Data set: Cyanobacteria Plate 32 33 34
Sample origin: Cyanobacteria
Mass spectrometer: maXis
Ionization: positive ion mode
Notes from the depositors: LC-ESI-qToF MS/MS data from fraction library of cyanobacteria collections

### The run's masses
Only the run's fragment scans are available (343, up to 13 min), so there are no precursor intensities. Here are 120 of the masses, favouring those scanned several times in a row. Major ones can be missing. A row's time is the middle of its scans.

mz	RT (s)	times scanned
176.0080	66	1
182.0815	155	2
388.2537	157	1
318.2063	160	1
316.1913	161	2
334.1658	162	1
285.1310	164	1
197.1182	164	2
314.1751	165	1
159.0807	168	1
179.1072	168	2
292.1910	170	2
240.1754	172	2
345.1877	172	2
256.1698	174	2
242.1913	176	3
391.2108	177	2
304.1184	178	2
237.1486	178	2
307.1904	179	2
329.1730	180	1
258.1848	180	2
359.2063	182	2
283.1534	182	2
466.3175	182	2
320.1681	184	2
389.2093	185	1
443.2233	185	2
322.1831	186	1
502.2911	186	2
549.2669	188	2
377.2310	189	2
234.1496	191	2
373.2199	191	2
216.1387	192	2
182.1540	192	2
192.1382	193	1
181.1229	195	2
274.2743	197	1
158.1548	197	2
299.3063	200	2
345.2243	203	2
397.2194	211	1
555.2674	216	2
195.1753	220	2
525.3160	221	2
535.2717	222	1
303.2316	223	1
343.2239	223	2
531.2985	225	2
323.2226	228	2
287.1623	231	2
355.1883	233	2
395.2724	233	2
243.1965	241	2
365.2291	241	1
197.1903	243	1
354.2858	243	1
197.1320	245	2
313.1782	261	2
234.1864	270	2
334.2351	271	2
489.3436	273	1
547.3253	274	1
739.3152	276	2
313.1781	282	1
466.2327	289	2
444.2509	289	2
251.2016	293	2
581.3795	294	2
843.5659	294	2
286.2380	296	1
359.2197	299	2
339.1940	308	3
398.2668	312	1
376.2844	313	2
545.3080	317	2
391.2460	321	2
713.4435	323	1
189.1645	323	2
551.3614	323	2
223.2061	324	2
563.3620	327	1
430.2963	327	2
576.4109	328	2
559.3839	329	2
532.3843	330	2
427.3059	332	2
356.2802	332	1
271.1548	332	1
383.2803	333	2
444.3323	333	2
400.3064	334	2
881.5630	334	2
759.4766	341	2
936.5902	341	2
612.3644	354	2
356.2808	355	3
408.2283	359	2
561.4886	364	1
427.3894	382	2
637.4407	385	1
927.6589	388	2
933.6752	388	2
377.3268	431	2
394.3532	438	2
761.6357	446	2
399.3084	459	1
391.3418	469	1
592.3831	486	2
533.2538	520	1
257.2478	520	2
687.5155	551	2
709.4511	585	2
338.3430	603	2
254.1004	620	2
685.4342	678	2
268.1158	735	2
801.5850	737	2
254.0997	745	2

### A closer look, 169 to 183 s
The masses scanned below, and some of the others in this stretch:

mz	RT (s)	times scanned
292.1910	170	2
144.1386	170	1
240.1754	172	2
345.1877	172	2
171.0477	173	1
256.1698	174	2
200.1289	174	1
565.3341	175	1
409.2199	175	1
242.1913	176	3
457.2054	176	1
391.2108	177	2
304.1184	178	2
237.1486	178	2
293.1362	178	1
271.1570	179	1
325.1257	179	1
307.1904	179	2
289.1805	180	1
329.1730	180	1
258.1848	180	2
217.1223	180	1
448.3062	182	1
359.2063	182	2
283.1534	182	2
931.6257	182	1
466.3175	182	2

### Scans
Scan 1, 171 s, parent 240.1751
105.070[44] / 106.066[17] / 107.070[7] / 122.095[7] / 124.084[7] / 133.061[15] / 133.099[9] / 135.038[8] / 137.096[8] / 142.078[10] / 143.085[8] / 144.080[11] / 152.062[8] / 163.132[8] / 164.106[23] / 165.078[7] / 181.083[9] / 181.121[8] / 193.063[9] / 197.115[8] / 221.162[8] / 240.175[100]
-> Likely formula C17H21N ([M+H]+, ion C17H22N+).

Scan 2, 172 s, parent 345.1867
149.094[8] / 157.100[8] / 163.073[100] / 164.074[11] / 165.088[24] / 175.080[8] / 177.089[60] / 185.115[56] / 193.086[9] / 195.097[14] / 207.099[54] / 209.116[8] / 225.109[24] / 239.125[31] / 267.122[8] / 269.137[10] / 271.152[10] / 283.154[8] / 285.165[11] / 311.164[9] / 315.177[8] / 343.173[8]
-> Precursor loses C2H4O2 to 285.165. Small ions: 157.100 C12H13+. Formula: undetermined. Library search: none.

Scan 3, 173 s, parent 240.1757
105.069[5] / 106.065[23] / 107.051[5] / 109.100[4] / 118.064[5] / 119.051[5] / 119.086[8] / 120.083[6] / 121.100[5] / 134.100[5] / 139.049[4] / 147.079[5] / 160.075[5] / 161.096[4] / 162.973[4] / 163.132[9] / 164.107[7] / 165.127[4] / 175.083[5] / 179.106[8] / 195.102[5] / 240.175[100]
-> Tentative composition C17H22N+.

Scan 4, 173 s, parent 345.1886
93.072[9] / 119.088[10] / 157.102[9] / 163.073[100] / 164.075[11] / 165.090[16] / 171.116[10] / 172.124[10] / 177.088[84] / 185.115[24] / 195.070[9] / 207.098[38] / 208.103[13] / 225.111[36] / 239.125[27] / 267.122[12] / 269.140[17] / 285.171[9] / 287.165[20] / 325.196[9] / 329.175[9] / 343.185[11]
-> Small ions: 171.116 C13H15+, 157.102 C12H13+. Formula: undetermined. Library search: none.

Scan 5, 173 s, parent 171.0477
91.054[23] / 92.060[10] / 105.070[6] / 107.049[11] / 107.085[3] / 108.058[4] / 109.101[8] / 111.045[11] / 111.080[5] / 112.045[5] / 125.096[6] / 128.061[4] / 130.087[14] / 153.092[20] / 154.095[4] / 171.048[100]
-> Tentative composition C8H11O2S+. This spectrum alone may not be enough to confirm it.

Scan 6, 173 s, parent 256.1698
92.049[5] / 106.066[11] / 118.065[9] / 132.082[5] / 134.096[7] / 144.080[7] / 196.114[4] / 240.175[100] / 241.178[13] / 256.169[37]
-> Tentative composition C17H22NO+.

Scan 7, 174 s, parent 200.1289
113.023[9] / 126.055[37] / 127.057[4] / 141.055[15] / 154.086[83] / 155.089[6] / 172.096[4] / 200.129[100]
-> Likely formula C10H17NO3 ([M+H]+, ion C10H18NO3+).
Assigned peaks: 113.023 C5H5O3+ | 126.055 C6H8NO2+ | 141.055 C7H9O3+ | 154.086 C8H12NO2+ | 172.096 C8H14NO3+

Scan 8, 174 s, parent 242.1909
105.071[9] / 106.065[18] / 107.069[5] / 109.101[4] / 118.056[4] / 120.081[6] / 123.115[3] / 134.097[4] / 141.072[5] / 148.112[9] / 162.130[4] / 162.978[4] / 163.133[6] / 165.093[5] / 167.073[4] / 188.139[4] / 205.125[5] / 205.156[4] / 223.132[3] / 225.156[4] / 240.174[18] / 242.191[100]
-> Likely formula C17H23N ([M+H]+, ion C17H24N+).

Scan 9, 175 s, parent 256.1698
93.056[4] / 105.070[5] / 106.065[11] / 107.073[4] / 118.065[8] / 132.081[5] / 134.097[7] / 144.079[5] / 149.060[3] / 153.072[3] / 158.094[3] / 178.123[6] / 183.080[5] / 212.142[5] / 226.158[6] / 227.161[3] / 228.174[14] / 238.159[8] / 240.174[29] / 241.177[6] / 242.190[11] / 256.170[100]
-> Ion formula C17H22NO+; adduct and structure open.
Assigned peaks: 93.056 C6H7N+• | 105.070 C8H9+ | 106.065 C7H8N+ | 107.073 C7H9N+• | 118.065 C8H8N+ | 132.081 C9H10N+ | 134.097 C9H12N+ | 178.123 C11H16NO+ | 183.080 C13H11O+ | 212.142 C15H18N+ | 226.158 C16H20N+ | 228.174 C16H22N+ | 238.159 C17H20N+ | 256.170 precursor

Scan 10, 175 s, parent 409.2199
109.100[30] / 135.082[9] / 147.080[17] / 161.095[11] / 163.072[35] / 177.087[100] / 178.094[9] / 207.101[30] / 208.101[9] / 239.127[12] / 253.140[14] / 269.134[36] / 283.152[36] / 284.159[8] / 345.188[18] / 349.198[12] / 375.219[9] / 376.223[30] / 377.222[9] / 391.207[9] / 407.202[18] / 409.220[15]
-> Tentative composition C20H34NaO7+. This spectrum alone may not be enough to confirm it.
Assigned peaks: 109.100 C8H13+ | 147.080 C10H11O+ | 161.095 C11H13O+ | 177.087 C9H14NaO2+ | 207.101 C12H15O3+ | 239.127 C13H19O4+ | 253.140 C12H22NaO4+ | 269.134 C12H22NaO5+ | 349.198 C18H30NaO5+ | 391.207 C20H32NaO6+ | 409.220 precursor

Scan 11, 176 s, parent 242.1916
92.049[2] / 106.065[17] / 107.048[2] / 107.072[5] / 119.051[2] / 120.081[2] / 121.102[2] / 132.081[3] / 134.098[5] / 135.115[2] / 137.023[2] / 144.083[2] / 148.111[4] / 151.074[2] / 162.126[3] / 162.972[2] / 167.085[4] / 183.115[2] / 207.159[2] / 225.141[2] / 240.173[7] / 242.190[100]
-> Tentative composition C17H24N+. A better scan would help confirm this.

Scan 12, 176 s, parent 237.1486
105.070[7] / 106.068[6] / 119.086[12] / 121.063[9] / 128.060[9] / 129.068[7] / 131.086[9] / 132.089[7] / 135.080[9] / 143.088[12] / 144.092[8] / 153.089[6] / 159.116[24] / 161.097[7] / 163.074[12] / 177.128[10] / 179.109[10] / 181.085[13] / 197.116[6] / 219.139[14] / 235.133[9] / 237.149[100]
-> Formula only (level 4): ion C14H21O3+; adduct uncertain.
Assigned peaks: 105.070 C8H9+ | 119.086 C9H11+ | 131.086 C10H11+ | 135.080 C9H11O+ | 159.116 C12H15+ | 161.097 C11H13O+ | 163.074 C10H11O2+ | 177.128 C12H17O+ | 181.085 C10H13O3+ | 197.116 C11H17O3+ | 219.139 C14H19O2+ | 237.149 precursor

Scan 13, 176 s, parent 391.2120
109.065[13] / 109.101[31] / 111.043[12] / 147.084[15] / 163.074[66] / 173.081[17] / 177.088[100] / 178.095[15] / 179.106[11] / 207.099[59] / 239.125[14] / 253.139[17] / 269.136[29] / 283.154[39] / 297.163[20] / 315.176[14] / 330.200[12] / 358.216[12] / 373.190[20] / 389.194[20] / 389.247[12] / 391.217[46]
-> Small ions: 109.101 C8H13+. Formula: undetermined. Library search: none.

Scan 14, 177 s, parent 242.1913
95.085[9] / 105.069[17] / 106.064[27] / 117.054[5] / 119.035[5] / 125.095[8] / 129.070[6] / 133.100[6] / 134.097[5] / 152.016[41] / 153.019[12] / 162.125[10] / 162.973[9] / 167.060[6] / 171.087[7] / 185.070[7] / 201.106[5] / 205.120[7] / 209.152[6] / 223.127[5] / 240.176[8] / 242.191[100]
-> Tentative composition C17H24N+. A better scan would help confirm this.

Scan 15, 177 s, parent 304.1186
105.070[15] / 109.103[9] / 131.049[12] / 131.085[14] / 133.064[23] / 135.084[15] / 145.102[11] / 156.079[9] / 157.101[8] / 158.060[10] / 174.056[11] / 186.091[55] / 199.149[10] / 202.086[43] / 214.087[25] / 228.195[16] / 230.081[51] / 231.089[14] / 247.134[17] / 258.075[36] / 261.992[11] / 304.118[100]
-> Likely formula C16H17NO5 ([M+H]+, ion C16H18NO5+).
Assigned peaks: 105.070 C8H9+ | 131.049 C9H7O+ | 131.085 C10H11+ | 133.064 C9H9O+ | 145.102 C11H13+ | 157.101 C12H13+ | 158.060 C10H8NO+ | 174.056 C10H8NO2+ | 186.091 C12H12NO+ | 202.086 C12H12NO2+ | 214.087 C13H12NO2+ | 230.081 C13H12NO3+ | 231.089 C13H13NO3+• | 258.075 C14H12NO4+ | 304.118 precursor

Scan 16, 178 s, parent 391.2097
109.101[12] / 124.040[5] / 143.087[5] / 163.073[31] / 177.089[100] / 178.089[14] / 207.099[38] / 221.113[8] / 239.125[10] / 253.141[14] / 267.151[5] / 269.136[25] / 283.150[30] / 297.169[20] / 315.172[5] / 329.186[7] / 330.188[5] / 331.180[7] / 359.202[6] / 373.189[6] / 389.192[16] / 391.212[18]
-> Small ions: 124.040 C6H6NO2+, 109.101 C8H13+. Formula: undetermined. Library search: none.

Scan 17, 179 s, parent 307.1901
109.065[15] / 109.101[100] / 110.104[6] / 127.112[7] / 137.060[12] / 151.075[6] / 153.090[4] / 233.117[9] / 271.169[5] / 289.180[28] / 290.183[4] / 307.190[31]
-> Ion formula C18H27O4+; adduct and structure open.
Assigned peaks: 109.065 C7H9O+ | 109.101 C8H13+ | 127.112 C8H15O+ | 137.060 C8H9O2+ | 151.075 C9H11O2+ | 153.090 C9H13O2+ | 233.117 C14H17O3+ | 271.169 C18H23O2+ | 289.180 C18H25O3+ | 307.190 precursor

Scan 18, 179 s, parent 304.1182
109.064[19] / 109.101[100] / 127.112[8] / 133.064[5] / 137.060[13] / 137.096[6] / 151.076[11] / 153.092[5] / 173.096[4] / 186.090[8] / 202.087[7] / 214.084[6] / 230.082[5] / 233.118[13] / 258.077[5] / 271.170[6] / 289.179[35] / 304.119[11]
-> Tentative composition C16H18NO5+. A better scan would help confirm this.
Assigned peaks: 109.064 C7H9O+ | 109.101 C8H13+ | 133.064 C9H9O+ | 137.060 C8H9O2+ | 137.096 C9H13O+ | 151.076 C9H11O2+ | 173.096 C12H13O+ | 186.090 C12H12NO+ | 202.087 C12H12NO2+ | 230.082 C13H12NO3+ | 233.118 C14H17O3+ | 258.077 C14H12NO4+ | 304.119 precursor

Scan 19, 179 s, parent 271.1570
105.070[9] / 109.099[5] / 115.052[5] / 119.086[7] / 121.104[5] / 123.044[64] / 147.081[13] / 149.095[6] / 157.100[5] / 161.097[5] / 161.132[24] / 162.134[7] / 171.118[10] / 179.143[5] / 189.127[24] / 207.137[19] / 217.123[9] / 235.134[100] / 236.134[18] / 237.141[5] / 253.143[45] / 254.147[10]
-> Small ions: 119.086 C9H11+, 105.070 C8H9+. Formula: undetermined. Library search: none.

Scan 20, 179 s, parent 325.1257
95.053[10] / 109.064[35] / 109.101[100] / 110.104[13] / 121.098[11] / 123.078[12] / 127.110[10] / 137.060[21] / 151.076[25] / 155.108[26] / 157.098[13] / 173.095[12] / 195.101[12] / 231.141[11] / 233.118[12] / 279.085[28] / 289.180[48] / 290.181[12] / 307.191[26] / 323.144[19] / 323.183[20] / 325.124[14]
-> Small ions: 109.101 C8H13+. Formula: undetermined. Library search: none.

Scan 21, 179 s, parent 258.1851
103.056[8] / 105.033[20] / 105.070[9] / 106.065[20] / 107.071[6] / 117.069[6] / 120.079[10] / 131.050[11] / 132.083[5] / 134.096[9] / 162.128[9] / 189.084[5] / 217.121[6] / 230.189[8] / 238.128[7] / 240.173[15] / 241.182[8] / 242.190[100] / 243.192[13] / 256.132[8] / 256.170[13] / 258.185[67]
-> Tentative composition C17H24NO+.

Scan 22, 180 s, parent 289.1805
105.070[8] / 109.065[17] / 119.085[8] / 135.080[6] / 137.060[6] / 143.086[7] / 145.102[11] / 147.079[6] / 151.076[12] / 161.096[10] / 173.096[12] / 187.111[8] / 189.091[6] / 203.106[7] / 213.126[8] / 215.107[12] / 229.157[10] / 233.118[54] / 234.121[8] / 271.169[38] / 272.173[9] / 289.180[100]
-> Ion formula C18H25O3+; adduct and structure open.
Assigned peaks: 105.070 C8H9+ | 109.065 C7H9O+ | 119.085 C9H11+ | 135.080 C9H11O+ | 137.060 C8H9O2+ | 143.086 C11H11+ | 145.102 C11H13+ | 151.076 C9H11O2+ | 161.096 C11H13O+ | 173.096 C12H13O+ | 187.111 C13H15O+ | 189.091 C12H13O2+ | 203.106 C13H15O2+ | 213.126 C15H17O+ | 215.107 C14H15O2+ | 229.157 C16H21O+ | 233.118 C14H17O3+ | 271.169 C18H23O2+ | 289.180 precursor

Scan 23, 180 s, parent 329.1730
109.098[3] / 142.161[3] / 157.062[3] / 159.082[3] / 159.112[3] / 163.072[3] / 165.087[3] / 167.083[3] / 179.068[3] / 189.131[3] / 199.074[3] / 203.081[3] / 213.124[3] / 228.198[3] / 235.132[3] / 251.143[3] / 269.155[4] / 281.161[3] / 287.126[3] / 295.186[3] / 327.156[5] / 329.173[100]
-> Tentative composition C18H26NaO4+.
Assigned peaks: 157.062 C9H10NaO+ | 163.072 C8H12NaO2+ | 165.087 C8H14NaO2+ | 179.068 C8H12NaO3+ | 199.074 C11H12NaO2+ | 213.124 C13H18NaO+ | 251.143 C18H19O+ | 287.126 C15H20NaO4+ | 329.173 precursor

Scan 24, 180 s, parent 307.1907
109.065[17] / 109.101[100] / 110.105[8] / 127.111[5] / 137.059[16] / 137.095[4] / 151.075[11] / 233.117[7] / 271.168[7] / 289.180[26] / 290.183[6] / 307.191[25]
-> Ion formula C18H27O4+; adduct and structure open.
Assigned peaks: 109.065 C7H9O+ | 109.101 C8H13+ | 127.111 C8H15O+ | 137.059 C8H9O2+ | 137.095 C9H13O+ | 151.075 C9H11O2+ | 233.117 C14H17O3+ | 271.168 C18H23O2+ | 289.180 C18H25O3+ | 307.191 precursor

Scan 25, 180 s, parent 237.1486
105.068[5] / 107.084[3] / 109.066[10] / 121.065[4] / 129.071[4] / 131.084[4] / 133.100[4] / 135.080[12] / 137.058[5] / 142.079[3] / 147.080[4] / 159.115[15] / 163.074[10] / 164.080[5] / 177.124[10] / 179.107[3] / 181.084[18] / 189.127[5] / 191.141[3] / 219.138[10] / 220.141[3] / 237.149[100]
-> Precursor loses H2O to 219.138. Small ions: 109.066 C7H9O+. Formula: undetermined. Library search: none.

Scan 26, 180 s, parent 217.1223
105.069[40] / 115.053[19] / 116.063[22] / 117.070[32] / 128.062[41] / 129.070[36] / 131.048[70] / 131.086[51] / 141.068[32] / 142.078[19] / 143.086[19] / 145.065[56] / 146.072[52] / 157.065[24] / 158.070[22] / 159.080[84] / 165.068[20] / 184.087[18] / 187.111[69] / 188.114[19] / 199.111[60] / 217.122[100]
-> Ion formula C14H17O2+; adduct and structure open.
Assigned peaks: 116.063 C9H8+• | 117.070 C9H9+ | 128.062 C10H8+• | 129.070 C10H9+ | 131.048 C9H7O+ | 131.086 C10H11+ | 142.078 C11H10+• | 143.086 C11H11+ | 145.065 C10H9O+ | 146.072 C10H10O+• | 157.065 C11H9O+ | 159.080 C11H11O+ | 184.087 C13H12O+• | 187.111 C13H15O+ | 199.111 C14H15O+ | 217.122 precursor
Candidates, with the chance of each: Stiripentol, CC(C)(C)C(O)C=Cc1ccc2c(c1)OCO2 as [M+H-H2O]+: 0.14 | 3-(2,2-dimethylchromen-6-yl)prop-2-en-1-ol, CC1(C)C=Cc2cc(C=CCO)ccc2O1 as [M+H]+: 0.03 | not listed: 0.83

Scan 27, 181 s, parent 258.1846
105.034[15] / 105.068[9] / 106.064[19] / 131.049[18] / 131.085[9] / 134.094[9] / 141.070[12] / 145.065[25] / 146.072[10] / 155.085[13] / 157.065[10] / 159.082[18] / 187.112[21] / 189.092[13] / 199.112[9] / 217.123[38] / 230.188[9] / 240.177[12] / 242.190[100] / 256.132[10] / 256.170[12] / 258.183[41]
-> Tentative composition C17H24NO+.

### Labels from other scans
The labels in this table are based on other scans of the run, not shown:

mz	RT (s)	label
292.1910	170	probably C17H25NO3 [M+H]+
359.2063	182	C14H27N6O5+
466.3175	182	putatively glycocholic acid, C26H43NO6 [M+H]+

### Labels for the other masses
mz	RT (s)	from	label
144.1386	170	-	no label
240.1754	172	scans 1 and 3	probably C17H21N [M+H]+
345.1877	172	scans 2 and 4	no label
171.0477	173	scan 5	tentatively C8H11O2S+
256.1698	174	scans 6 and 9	tentatively C17H22NO+
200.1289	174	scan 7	probably C10H17NO3 [M+H]+
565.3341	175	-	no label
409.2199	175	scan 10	tentatively C20H34NaO7+
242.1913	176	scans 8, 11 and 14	probably C17H23N [M+H]+
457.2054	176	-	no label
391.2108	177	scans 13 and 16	no label
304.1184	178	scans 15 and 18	probably C16H17NO5 [M+H]+
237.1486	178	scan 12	C14H21O3+
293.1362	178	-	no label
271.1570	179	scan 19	no label
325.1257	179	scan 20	no label
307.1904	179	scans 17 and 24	C18H27O4+
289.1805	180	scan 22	C18H25O3+
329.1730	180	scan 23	tentatively C18H26NaO4+
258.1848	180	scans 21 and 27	tentatively C17H24NO+
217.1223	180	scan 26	C14H17O2+
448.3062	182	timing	probably [M+H-H2O]+ of the molecule that gives 466.3175 (putatively glycocholic acid)
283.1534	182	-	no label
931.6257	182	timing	probably [2M+H]+ of the molecule that gives 466.3175 (putatively glycocholic acid)

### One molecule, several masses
- At 182 s, 3 masses probably come from one molecule, putatively glycocholic acid (C26H43NO6): 466.3175 [M+H]+, 448.3062 [M+H-H2O]+ and 931.6257 [2M+H]+.